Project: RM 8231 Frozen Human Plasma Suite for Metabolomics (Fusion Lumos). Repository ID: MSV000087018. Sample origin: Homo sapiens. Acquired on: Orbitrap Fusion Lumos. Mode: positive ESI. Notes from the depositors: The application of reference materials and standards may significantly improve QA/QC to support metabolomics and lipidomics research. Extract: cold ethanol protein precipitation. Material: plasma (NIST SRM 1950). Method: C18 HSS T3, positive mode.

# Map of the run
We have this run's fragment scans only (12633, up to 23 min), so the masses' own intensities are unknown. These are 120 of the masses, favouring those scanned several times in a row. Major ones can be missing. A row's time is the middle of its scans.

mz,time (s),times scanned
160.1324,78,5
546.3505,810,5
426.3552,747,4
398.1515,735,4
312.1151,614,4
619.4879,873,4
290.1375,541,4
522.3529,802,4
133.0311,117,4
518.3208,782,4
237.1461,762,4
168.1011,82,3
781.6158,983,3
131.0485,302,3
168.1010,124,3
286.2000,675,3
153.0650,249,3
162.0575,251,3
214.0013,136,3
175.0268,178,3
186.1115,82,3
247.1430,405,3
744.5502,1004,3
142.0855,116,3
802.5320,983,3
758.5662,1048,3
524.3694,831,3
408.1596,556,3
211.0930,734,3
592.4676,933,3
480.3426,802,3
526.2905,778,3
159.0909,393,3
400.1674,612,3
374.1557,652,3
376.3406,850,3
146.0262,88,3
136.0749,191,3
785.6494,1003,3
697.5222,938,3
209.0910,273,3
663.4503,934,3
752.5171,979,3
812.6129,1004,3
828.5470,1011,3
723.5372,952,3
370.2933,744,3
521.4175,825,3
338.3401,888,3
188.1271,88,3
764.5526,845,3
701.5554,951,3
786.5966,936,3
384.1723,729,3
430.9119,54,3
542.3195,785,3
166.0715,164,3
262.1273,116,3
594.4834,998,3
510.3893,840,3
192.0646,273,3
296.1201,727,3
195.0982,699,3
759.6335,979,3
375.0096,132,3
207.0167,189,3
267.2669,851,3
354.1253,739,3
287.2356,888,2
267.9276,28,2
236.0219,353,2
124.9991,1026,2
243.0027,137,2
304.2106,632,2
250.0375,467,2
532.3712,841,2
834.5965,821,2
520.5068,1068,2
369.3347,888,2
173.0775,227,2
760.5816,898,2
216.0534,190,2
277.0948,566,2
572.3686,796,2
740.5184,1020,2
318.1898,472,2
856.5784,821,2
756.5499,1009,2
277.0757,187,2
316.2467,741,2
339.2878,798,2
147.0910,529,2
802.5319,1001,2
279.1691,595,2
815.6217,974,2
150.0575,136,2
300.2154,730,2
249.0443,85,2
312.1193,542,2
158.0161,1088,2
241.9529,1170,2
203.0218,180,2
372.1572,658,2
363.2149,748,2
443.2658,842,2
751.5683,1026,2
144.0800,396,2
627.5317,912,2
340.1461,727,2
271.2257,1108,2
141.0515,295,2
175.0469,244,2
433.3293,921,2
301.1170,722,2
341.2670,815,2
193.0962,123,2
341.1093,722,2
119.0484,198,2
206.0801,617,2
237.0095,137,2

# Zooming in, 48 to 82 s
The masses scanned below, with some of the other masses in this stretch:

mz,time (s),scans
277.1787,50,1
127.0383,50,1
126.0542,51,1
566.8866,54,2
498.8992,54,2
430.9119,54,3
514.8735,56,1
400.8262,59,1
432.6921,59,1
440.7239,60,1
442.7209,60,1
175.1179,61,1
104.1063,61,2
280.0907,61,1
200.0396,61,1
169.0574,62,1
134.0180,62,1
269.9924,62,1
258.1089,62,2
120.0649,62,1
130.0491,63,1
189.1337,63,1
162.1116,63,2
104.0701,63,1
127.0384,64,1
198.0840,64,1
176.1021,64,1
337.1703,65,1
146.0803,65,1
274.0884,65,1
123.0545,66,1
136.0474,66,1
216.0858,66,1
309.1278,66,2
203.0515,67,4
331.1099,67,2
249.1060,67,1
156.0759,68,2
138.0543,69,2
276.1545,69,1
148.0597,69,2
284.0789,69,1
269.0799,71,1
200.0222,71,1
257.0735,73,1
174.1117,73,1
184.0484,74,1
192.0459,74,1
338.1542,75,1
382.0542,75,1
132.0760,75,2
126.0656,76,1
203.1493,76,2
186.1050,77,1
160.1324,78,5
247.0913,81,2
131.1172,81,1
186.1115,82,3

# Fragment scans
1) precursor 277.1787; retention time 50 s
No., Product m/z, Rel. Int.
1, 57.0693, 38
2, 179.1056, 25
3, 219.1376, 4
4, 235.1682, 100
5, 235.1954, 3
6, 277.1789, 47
Composition C17H25O3+; not identified further. Confidence 0.99.
Peaks: 57.0693 C4H9+ | 179.1056 C11H15O2+ (loss of C6H10O) | 235.1682 C15H23O2+ (loss of C2H2O) | 277.1789 C17H25O3+ precursor

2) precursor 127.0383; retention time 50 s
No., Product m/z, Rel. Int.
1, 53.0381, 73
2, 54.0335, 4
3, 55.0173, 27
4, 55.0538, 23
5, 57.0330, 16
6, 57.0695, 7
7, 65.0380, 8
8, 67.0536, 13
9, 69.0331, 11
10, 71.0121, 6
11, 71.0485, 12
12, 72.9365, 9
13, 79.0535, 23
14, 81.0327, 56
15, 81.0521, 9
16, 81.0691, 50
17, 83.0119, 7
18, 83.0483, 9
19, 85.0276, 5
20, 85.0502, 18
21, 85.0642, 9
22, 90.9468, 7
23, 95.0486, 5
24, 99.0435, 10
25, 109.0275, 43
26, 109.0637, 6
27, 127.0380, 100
Composition C6H7O3+; not identified further. Confidence 1.00.
Peaks: 53.0381 C4H5+ (loss of C2H2O3) | 55.0173 C3H3O+ (loss of C3H4O2) | 55.0538 C4H7+ (loss of C2O3) | 57.0330 C3H5O+ (loss of C3H2O2) | 65.0380 C5H5+ (loss of CH2O3) | 69.0331 C4H5O+ (loss of C2H2O2) | 71.0121 C3H3O2+ (loss of C3H4O) | 71.0485 C4H7O+ (loss of C2O2) | 81.0327 C5H5O+ (loss of CH2O2) | 83.0119 C4H3O2+ (loss of C2H4O) | 83.0483 C5H7O+ (loss of CO2) | 85.0276 C4H5O2+ (loss of C2H2O) | 99.0435 C5H7O2+ (loss of CO) | 109.0275 C6H5O2+ (loss of H2O) | 127.0380 C6H7O3+ precursor

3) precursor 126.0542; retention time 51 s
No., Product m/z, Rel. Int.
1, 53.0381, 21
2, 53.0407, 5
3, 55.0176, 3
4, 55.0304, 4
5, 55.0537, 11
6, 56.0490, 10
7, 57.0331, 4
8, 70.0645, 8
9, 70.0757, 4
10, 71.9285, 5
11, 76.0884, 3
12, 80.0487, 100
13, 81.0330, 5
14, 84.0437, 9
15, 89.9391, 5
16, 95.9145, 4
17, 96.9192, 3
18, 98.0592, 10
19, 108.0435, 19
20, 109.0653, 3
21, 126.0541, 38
Ion C6H8NO2+, likely [M+H]+ of C6H7NO2; structure open. Confidence 0.74.
Peaks: 53.0381 C4H5+ (loss of C2H3NO2) | 55.0537 C4H7+ (loss of C2HNO2) | 56.0490 C3H6N+ (loss of C3H2O2) | 70.0645 C4H8N+ (loss of C2O2) | 80.0487 C5H6N+ (loss of CH2O2) | 81.0330 C5H5O+ (loss of CH3NO) | 84.0437 C4H6NO+ (loss of C2H2O) | 98.0592 C5H8NO+ (loss of CO) | 108.0435 C6H6NO+ (loss of H2O) | 126.0541 C6H8NO2+ precursor
Candidates for C6H7NO2 [M+H]+, with the chance of each: 4-Aminocatechol, Nc1ccc(O)c(O)c1 0.11 | 4-iminocyclohexa-1,5-diene-1,3-diol, N=C1C=CC(O)=CC1O 0.04 | 3-aminobenzene-1,2-diol, Nc1cccc(O)c1O 0.03 | not listed 0.82

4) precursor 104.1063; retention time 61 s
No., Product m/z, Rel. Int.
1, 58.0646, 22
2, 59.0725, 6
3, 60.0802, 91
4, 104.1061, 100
Composition C5H14NO+; not identified further. May be an in-source fragment. Confidence 1.00.
Peaks: 58.0646 C3H8N+ (loss of C2H6O) | 60.0802 C3H10N+ (loss of C2H4O) | 104.1061 C5H14NO+ precursor

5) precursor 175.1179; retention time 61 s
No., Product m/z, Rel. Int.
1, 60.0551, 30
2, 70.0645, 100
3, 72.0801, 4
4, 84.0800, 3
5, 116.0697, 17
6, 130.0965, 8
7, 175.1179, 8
Arginine, C6H14N4O2, [M+H]+, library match (level 2). SMILES C(CCC(N)C(=O)O)NC(=N)N. (Organic acids and derivatives > Carboxylic acids and derivatives).
Peaks: 70.0645 C4H8N+ | 72.0801 C4H10N+ | 116.0697 C5H10NO2+ from *CCCC(N)C(=O)O | 130.0965 C5H12N3O+ (loss of CH3NO) | 175.1179 C6H15N4O2+ precursor

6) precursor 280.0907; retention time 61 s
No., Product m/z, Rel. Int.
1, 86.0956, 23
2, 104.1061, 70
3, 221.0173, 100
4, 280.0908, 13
Neutral formula C8H20NO6P ([M+Na]+); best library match Glycero-3-phosphocholine, SMILES C[N+](C)(C)CCOP(=O)([O-])OCC(O)CO.
Peaks: 86.0956 C5H12N+ | 104.1061 C5H14NO+ choline | 221.0173 C5H11NaO6P+ from *CCOP(=O)([O-])OCC(O)CO | 280.0908 C8H20NNaO6P+ precursor

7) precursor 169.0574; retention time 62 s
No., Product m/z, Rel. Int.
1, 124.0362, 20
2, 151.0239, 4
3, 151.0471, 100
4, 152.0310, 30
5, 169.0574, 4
Best structure, with high confidence: Glutamine, NC(=O)CCC(N)C(=O)O (C5H10N2O3, [M+Na]+). Confidence 0.93. Likely class: Carboxylic acids and derivatives.
Peaks: 124.0362 C4H7NNaO2+ (loss of CH3NO) | 151.0471 C5H8N2NaO2+ (loss of H2O) | 152.0310 C5H7NNaO3+ (loss of NH3) | 169.0574 C5H10N2NaO3+ precursor
Candidates for C5H10N2O3 [M+Na]+, with the chance of each: Glutamine, NC(=O)CCC(N)C(=O)O 0.93 | not listed 0.07

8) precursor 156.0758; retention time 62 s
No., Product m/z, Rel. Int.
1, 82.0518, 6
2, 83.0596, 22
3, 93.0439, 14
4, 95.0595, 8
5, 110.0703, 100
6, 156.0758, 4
[M+H]+, C6H9N3O2, C(=O)(O)C(N)Cc1c[nH]cn1, histidine [level 2].
Peaks: 83.0596 C4H7N2+ from *Cc1c[nH]cn1 | 93.0439 C5H5N2+ (loss of CH5NO2) | 95.0595 C5H7N2+ (loss of CH3NO2) | 110.0703 C5H8N3+ histidine immonium | 156.0758 C6H10N3O2+ precursor

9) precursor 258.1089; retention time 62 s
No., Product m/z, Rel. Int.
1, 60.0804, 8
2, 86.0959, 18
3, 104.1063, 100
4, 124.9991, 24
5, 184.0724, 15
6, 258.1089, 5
Elutes with scan 6, and together they fit one molecule, C8H20NO6P, as [M+Na]+ there and [M+H]+ here. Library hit: Glycero-3-phosphocholine; C8H20NO6P; [M+H]+; C[N+](C)(C)CCOP(=O)([O-])OCC(O)CO.
Peaks: 60.0804 C3H10N+ | 86.0959 C5H12N+ | 104.1063 C5H14NO+ | 124.9991 C2H6O4P+ | 184.0724 C5H15NO4P+ (loss of C3H6O2) | 258.1089 C8H21NO6P+ precursor

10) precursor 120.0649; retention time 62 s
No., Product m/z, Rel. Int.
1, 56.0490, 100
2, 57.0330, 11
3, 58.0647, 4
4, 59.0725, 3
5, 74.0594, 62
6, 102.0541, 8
Ion C4H10NO3+, likely [M+H]+ of C4H9NO3; structure open. Confidence 0.99.
Peaks: 56.0490 C3H6N+ (loss of CH2O2 + H2O) | 57.0330 C3H5O+ (loss of CH5NO2) | 58.0647 C3H8N+ (loss of CH2O3) | 74.0594 C3H8NO+ (loss of CH2O2) | 102.0541 C4H8NO2+ (loss of H2O)
Candidates for C4H9NO3 [M+H]+, with the chance of each: threonine, CC(O)C(N)C(=O)O 0.16 | not listed 0.84

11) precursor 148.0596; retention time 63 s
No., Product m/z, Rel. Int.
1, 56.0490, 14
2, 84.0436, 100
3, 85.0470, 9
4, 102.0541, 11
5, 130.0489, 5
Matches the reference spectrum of glutamic acid. Formula C5H9NO4, ion [M+H]+, structure OC(=O)CCC(N)C(=O)O.
Peaks: 56.0490 C3H6N+ (loss of C2H4O4) | 84.0436 C4H6NO+ (loss of CH2O2 + H2O) | 102.0541 C4H8NO2+ (loss of CH2O2) | 130.0489 C5H8NO3+ (loss of H2O)

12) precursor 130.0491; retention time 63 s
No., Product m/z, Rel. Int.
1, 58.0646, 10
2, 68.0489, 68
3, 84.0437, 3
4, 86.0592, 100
Composition C5H8NO3+; not identified further. Confidence 0.99.
Peaks: 58.0646 C3H8N+ (loss of C2O3) | 68.0489 C4H6N+ (loss of CH2O3) | 86.0592 C4H8NO+ (loss of CO2)

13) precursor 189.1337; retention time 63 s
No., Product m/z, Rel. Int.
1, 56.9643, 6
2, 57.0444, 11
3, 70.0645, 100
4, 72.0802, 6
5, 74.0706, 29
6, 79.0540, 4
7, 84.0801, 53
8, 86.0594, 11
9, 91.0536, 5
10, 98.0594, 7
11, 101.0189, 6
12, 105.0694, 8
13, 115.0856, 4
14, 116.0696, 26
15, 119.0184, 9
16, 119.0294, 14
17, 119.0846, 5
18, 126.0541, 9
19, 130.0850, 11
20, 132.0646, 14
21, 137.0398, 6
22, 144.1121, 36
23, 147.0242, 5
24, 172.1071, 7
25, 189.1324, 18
Composition C7H17N4O2+; not identified further. Confidence 1.00. Likely class: Carboxylic acids and derivatives.
Peaks: 57.0444 C2H5N2+ | 70.0645 C4H8N+ | 72.0802 C4H10N+ | 84.0801 C5H10N+ | 86.0594 C4H8NO+ | 98.0594 C5H8NO+ (loss of C2H9N3O) | 115.0856 C5H11N2O+ (loss of C2H6N2O) | 116.0696 C5H10NO2+ (loss of C2H7N3) | 130.0850 C6H12NO2+ (loss of CH5N3) | 144.1121 C6H14N3O+ (loss of CH3NO) | 172.1071 C7H14N3O2+ (loss of NH3) | 189.1324 C7H17N4O2+ precursor

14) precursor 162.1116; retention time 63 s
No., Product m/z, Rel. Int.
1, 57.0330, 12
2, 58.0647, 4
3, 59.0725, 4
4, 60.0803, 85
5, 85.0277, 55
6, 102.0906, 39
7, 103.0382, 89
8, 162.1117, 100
Composition C7H16NO3+; not identified further. Confidence 1.00. Likely class: Organonitrogen compounds.
Peaks: 57.0330 C3H5O+ | 58.0647 C3H8N+ | 60.0803 C3H10N+ | 85.0277 C4H5O2+ | 102.0906 C5H12NO+ (loss of C2H4O2) | 103.0382 C4H7O3+ (loss of C3H9N) | 162.1117 C7H16NO3+ precursor

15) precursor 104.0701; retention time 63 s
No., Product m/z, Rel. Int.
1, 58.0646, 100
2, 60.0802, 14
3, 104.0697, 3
Ion C4H10NO2+, likely [M+H]+ of C4H9NO2; structure open. Confidence 0.98. Likely class: Carboxylic acids and derivatives.
Peaks: 58.0646 C3H8N+ (loss of CH2O2) | 60.0802 C3H10N+ (loss of CO2) | 104.0697 C4H10NO2+ precursor
Candidates for C4H9NO2 [M+H]+, with the chance of each: 2-aminobutyric acid, CCC(N)C(=O)O 0.28 | Dimethylglycine, CN(C)CC(=O)O 0.04 | N-Ethylglycine, CCNCC(=O)O 0.03 | not listed 0.65

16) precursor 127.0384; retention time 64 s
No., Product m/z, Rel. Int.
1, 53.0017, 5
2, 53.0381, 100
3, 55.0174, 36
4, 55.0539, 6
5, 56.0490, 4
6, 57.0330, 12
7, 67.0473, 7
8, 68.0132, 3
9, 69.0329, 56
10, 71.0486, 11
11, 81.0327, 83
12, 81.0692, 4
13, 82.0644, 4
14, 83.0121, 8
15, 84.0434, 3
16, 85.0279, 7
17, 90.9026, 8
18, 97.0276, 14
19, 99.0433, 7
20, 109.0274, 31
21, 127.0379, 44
Composition C6H7O3+; not identified further. Confidence 1.00.
Peaks: 53.0017 C3HO+ (loss of C3H6O2) | 53.0381 C4H5+ (loss of C2H2O3) | 55.0174 C3H3O+ (loss of C3H4O2) | 55.0539 C4H7+ (loss of C2O3) | 57.0330 C3H5O+ (loss of C3H2O2) | 69.0329 C4H5O+ (loss of C2H2O2) | 71.0486 C4H7O+ (loss of C2O2) | 81.0327 C5H5O+ (loss of CH2O2) | 83.0121 C4H3O2+ (loss of C2H4O) | 85.0279 C4H5O2+ (loss of C2H2O) | 97.0276 C5H5O2+ (loss of CH2O) | 99.0433 C5H7O2+ (loss of CO) | 109.0274 C6H5O2+ (loss of H2O) | 127.0379 C6H7O3+ precursor

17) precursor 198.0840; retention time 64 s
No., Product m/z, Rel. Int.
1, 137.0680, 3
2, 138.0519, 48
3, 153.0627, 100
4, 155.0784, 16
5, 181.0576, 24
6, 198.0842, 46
Neutral formula C6H13N3O3 ([M+Na]+); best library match Citrulline, SMILES C(CCNC(N)=O)C(N)C(=O)O.
Peaks: 137.0680 C5H10N2NaO+ (loss of CH3NO2) | 138.0519 C5H9NNaO2+ (loss of CH4N2O) | 153.0627 C5H10N2NaO2+ (loss of CH3NO) | 155.0784 C5H12N2NaO2+ (loss of HNCO) | 181.0576 C6H10N2NaO3+ (loss of NH3) | 198.0842 C6H13N3NaO3+ precursor

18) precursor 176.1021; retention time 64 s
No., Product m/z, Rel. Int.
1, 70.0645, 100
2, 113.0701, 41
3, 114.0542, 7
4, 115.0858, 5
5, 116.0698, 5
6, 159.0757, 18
Elutes with scan 17, and the two masses fit one molecule, C6H13N3O3, as [M+Na]+ there and [M+H]+ here. [M+H]+, C6H13N3O3, NC(=O)NCCCC(N)C(=O)O, Citrulline [level 2].
Peaks: 70.0645 C4H8N+ | 113.0701 C5H9N2O+ (loss of CH5NO2) | 114.0542 C5H8NO2+ (loss of CH6N2O) | 115.0858 C5H11N2O+ (loss of CH3NO2) | 116.0698 C5H10NO2+ from *CCCC(N)C(=O)O | 159.0757 C6H11N2O3+ (loss of NH3)

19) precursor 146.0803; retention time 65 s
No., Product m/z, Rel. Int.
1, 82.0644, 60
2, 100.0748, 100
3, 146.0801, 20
Composition C6H12NO3+; not identified further. Confidence 1.00. Likely class: Carboxylic acids and derivatives.
Peaks: 82.0644 C5H8N+ (loss of CH2O2 + H2O) | 100.0748 C5H10NO+ (loss of CH2O2) | 146.0801 C6H12NO3+ precursor

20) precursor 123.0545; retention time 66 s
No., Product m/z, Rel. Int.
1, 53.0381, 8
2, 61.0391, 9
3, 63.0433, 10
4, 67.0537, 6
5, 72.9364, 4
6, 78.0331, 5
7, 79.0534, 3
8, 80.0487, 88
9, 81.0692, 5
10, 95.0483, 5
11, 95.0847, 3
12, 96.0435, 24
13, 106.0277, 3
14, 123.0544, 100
Level 3: C6H6N2O | [M+H]+ | Nicotinamide or isomer | NC(=O)c1cccnc1 Alternative with the same formula: Isonicotinamide (NC(=O)c1ccncc1). Belongs to Pyridines and derivatives.
Peaks: 53.0381 C4H5+ (loss of C2H2N2O) | 78.0331 C5H4N+ (loss of CH3NO) | 80.0487 C5H6N+ (loss of HNCO) | 96.0435 C5H6NO+ (loss of HCN) | 106.0277 C6H4NO+ (loss of NH3) | 123.0544 C6H7N2O+ precursor

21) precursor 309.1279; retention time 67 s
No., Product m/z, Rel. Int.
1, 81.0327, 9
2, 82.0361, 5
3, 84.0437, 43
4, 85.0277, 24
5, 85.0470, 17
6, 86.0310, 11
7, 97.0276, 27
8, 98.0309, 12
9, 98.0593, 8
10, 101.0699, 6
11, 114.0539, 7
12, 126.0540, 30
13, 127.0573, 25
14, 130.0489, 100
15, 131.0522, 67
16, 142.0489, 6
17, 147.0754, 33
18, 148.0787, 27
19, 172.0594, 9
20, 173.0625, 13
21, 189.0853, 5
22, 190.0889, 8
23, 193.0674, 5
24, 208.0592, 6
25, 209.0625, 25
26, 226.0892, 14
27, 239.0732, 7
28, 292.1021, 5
Ion C11H21N2O8+, likely [M+H]+ of C11H20N2O8; structure open. Confidence 0.97.
Peaks: 81.0327 C5H5O+ | 84.0437 C4H6NO+ | 85.0277 C4H5O2+ | 97.0276 C5H5O2+ | 98.0593 C5H8NO+ | 101.0699 C4H9N2O+ | 114.0539 C5H8NO2+ | 126.0540 C6H8NO2+ | 130.0489 C5H8NO3+ | 142.0489 C6H8NO3+ | 147.0754 C5H11N2O3+ | 172.0594 C7H10NO4+ | 189.0853 C7H13N2O4+ | 208.0592 C10H10NO4+
Candidates for C11H20N2O8 [M+H]+, with the chance of each: NC(=O)CCC(NC1OC(CO)C(O)C(O)C1O)C(=O)O 0.25 | NC(=O)CCC(NC1(CO)OC(CO)C(O)C1O)C(=O)O 0.08 | not listed 0.67

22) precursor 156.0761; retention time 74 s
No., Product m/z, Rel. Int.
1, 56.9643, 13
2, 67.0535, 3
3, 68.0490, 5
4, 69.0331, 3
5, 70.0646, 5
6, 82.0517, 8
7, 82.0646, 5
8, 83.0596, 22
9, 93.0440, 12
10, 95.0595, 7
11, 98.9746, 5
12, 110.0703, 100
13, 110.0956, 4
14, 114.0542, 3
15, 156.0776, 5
Putatively histidine (C6H9N3O2, [M+H]+): C(=O)(O)C(N)Cc1c[nH]cn1.
Peaks: 68.0490 C4H6N+ (loss of C2H4N2O2) | 83.0596 C4H7N2+ from *Cc1c[nH]cn1 | 93.0440 C5H5N2+ (loss of CH5NO2) | 95.0595 C5H7N2+ (loss of CH3NO2) | 110.0703 C5H8N3+ histidine immonium

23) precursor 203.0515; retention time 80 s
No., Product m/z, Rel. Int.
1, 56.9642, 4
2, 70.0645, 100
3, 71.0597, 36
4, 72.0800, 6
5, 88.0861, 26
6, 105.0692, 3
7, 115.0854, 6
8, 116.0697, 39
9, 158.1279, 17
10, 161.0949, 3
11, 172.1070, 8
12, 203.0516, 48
Small ions: 71.0597 C3H7N2+.

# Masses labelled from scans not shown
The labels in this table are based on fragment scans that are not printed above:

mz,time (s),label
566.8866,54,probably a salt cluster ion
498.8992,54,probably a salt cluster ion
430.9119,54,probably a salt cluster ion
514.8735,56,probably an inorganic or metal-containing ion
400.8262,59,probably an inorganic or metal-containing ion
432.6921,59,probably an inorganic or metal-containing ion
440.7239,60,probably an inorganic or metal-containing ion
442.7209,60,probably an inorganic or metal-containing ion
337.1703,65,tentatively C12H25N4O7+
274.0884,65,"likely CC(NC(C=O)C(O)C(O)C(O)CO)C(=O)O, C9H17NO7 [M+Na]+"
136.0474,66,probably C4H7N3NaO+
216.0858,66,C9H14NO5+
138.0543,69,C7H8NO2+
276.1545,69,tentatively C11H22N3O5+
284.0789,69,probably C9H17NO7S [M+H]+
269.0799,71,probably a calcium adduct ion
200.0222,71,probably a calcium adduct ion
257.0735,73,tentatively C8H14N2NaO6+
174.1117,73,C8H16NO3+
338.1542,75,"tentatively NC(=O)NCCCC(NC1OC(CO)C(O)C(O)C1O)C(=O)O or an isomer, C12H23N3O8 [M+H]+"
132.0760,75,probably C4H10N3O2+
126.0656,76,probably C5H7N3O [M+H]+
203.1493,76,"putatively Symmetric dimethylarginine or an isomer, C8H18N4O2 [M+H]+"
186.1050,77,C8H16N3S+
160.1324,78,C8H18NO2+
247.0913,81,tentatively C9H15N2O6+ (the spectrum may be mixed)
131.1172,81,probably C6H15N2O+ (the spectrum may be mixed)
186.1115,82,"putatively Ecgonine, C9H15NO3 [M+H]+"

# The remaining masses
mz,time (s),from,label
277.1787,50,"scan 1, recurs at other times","C17H25O3+ (perhaps background, or a peak's tail)"
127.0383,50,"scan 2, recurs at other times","C6H7O3+ (perhaps background, or a peak's tail)"
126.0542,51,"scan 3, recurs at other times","probably C6H7NO2 [M+H]+ (perhaps background, or a peak's tail)"
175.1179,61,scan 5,"putatively Arginine, C6H14N4O2 [M+H]+"
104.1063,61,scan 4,C5H14NO+
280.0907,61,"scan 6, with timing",probably [M+Na]+ of the molecule that gives 258.1089 (putatively Glycero-3-phosphocholine)
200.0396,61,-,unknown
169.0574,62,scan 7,"Glutamine, C5H10N2O3 [M+Na]+"
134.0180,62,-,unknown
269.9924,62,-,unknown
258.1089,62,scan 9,"putatively Glycero-3-phosphocholine, C8H20NO6P [M+H]+"
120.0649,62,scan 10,probably C4H9NO3 [M+H]+
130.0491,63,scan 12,C5H8NO3+
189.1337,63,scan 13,C7H17N4O2+
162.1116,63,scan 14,C7H16NO3+
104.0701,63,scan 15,probably C4H9NO2 [M+H]+
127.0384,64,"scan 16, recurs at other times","C6H7O3+ (perhaps background, or a peak's tail)"
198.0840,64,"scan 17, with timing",probably [M+Na]+ of the molecule that gives 176.1021 (putatively Citrulline)
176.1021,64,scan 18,"putatively Citrulline, C6H13N3O3 [M+H]+"
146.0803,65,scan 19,C6H12NO3+
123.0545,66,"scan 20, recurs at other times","tentatively Nicotinamide or an isomer, C6H6N2O [M+H]+ (perhaps background, or a peak's tail)"
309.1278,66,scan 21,probably C11H20N2O8 [M+H]+
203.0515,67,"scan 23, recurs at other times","unknown (perhaps background, or a peak's tail)"
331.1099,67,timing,probably [M+Na]+ of the molecule that gives 309.1278 (C11H20N2O8)
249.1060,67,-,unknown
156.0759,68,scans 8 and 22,"putatively histidine, C6H9N3O2 [M+H]+"
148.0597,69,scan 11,"putatively glutamic acid, C5H9NO4 [M+H]+"
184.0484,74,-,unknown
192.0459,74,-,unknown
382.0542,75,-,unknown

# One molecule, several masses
- At 62 s, 2 masses probably come from one molecule, putatively Glycero-3-phosphocholine (C8H20NO6P): 258.1089 [M+H]+ and 280.0907 [M+Na]+.
- At 64 s, 2 masses probably come from one molecule, putatively Citrulline (C6H13N3O3): 176.1021 [M+H]+ and 198.0840 [M+Na]+.
- At 66 s, 2 masses probably come from one molecule, C11H20N2O8: 309.1278 [M+H]+ and 331.1099 [M+Na]+.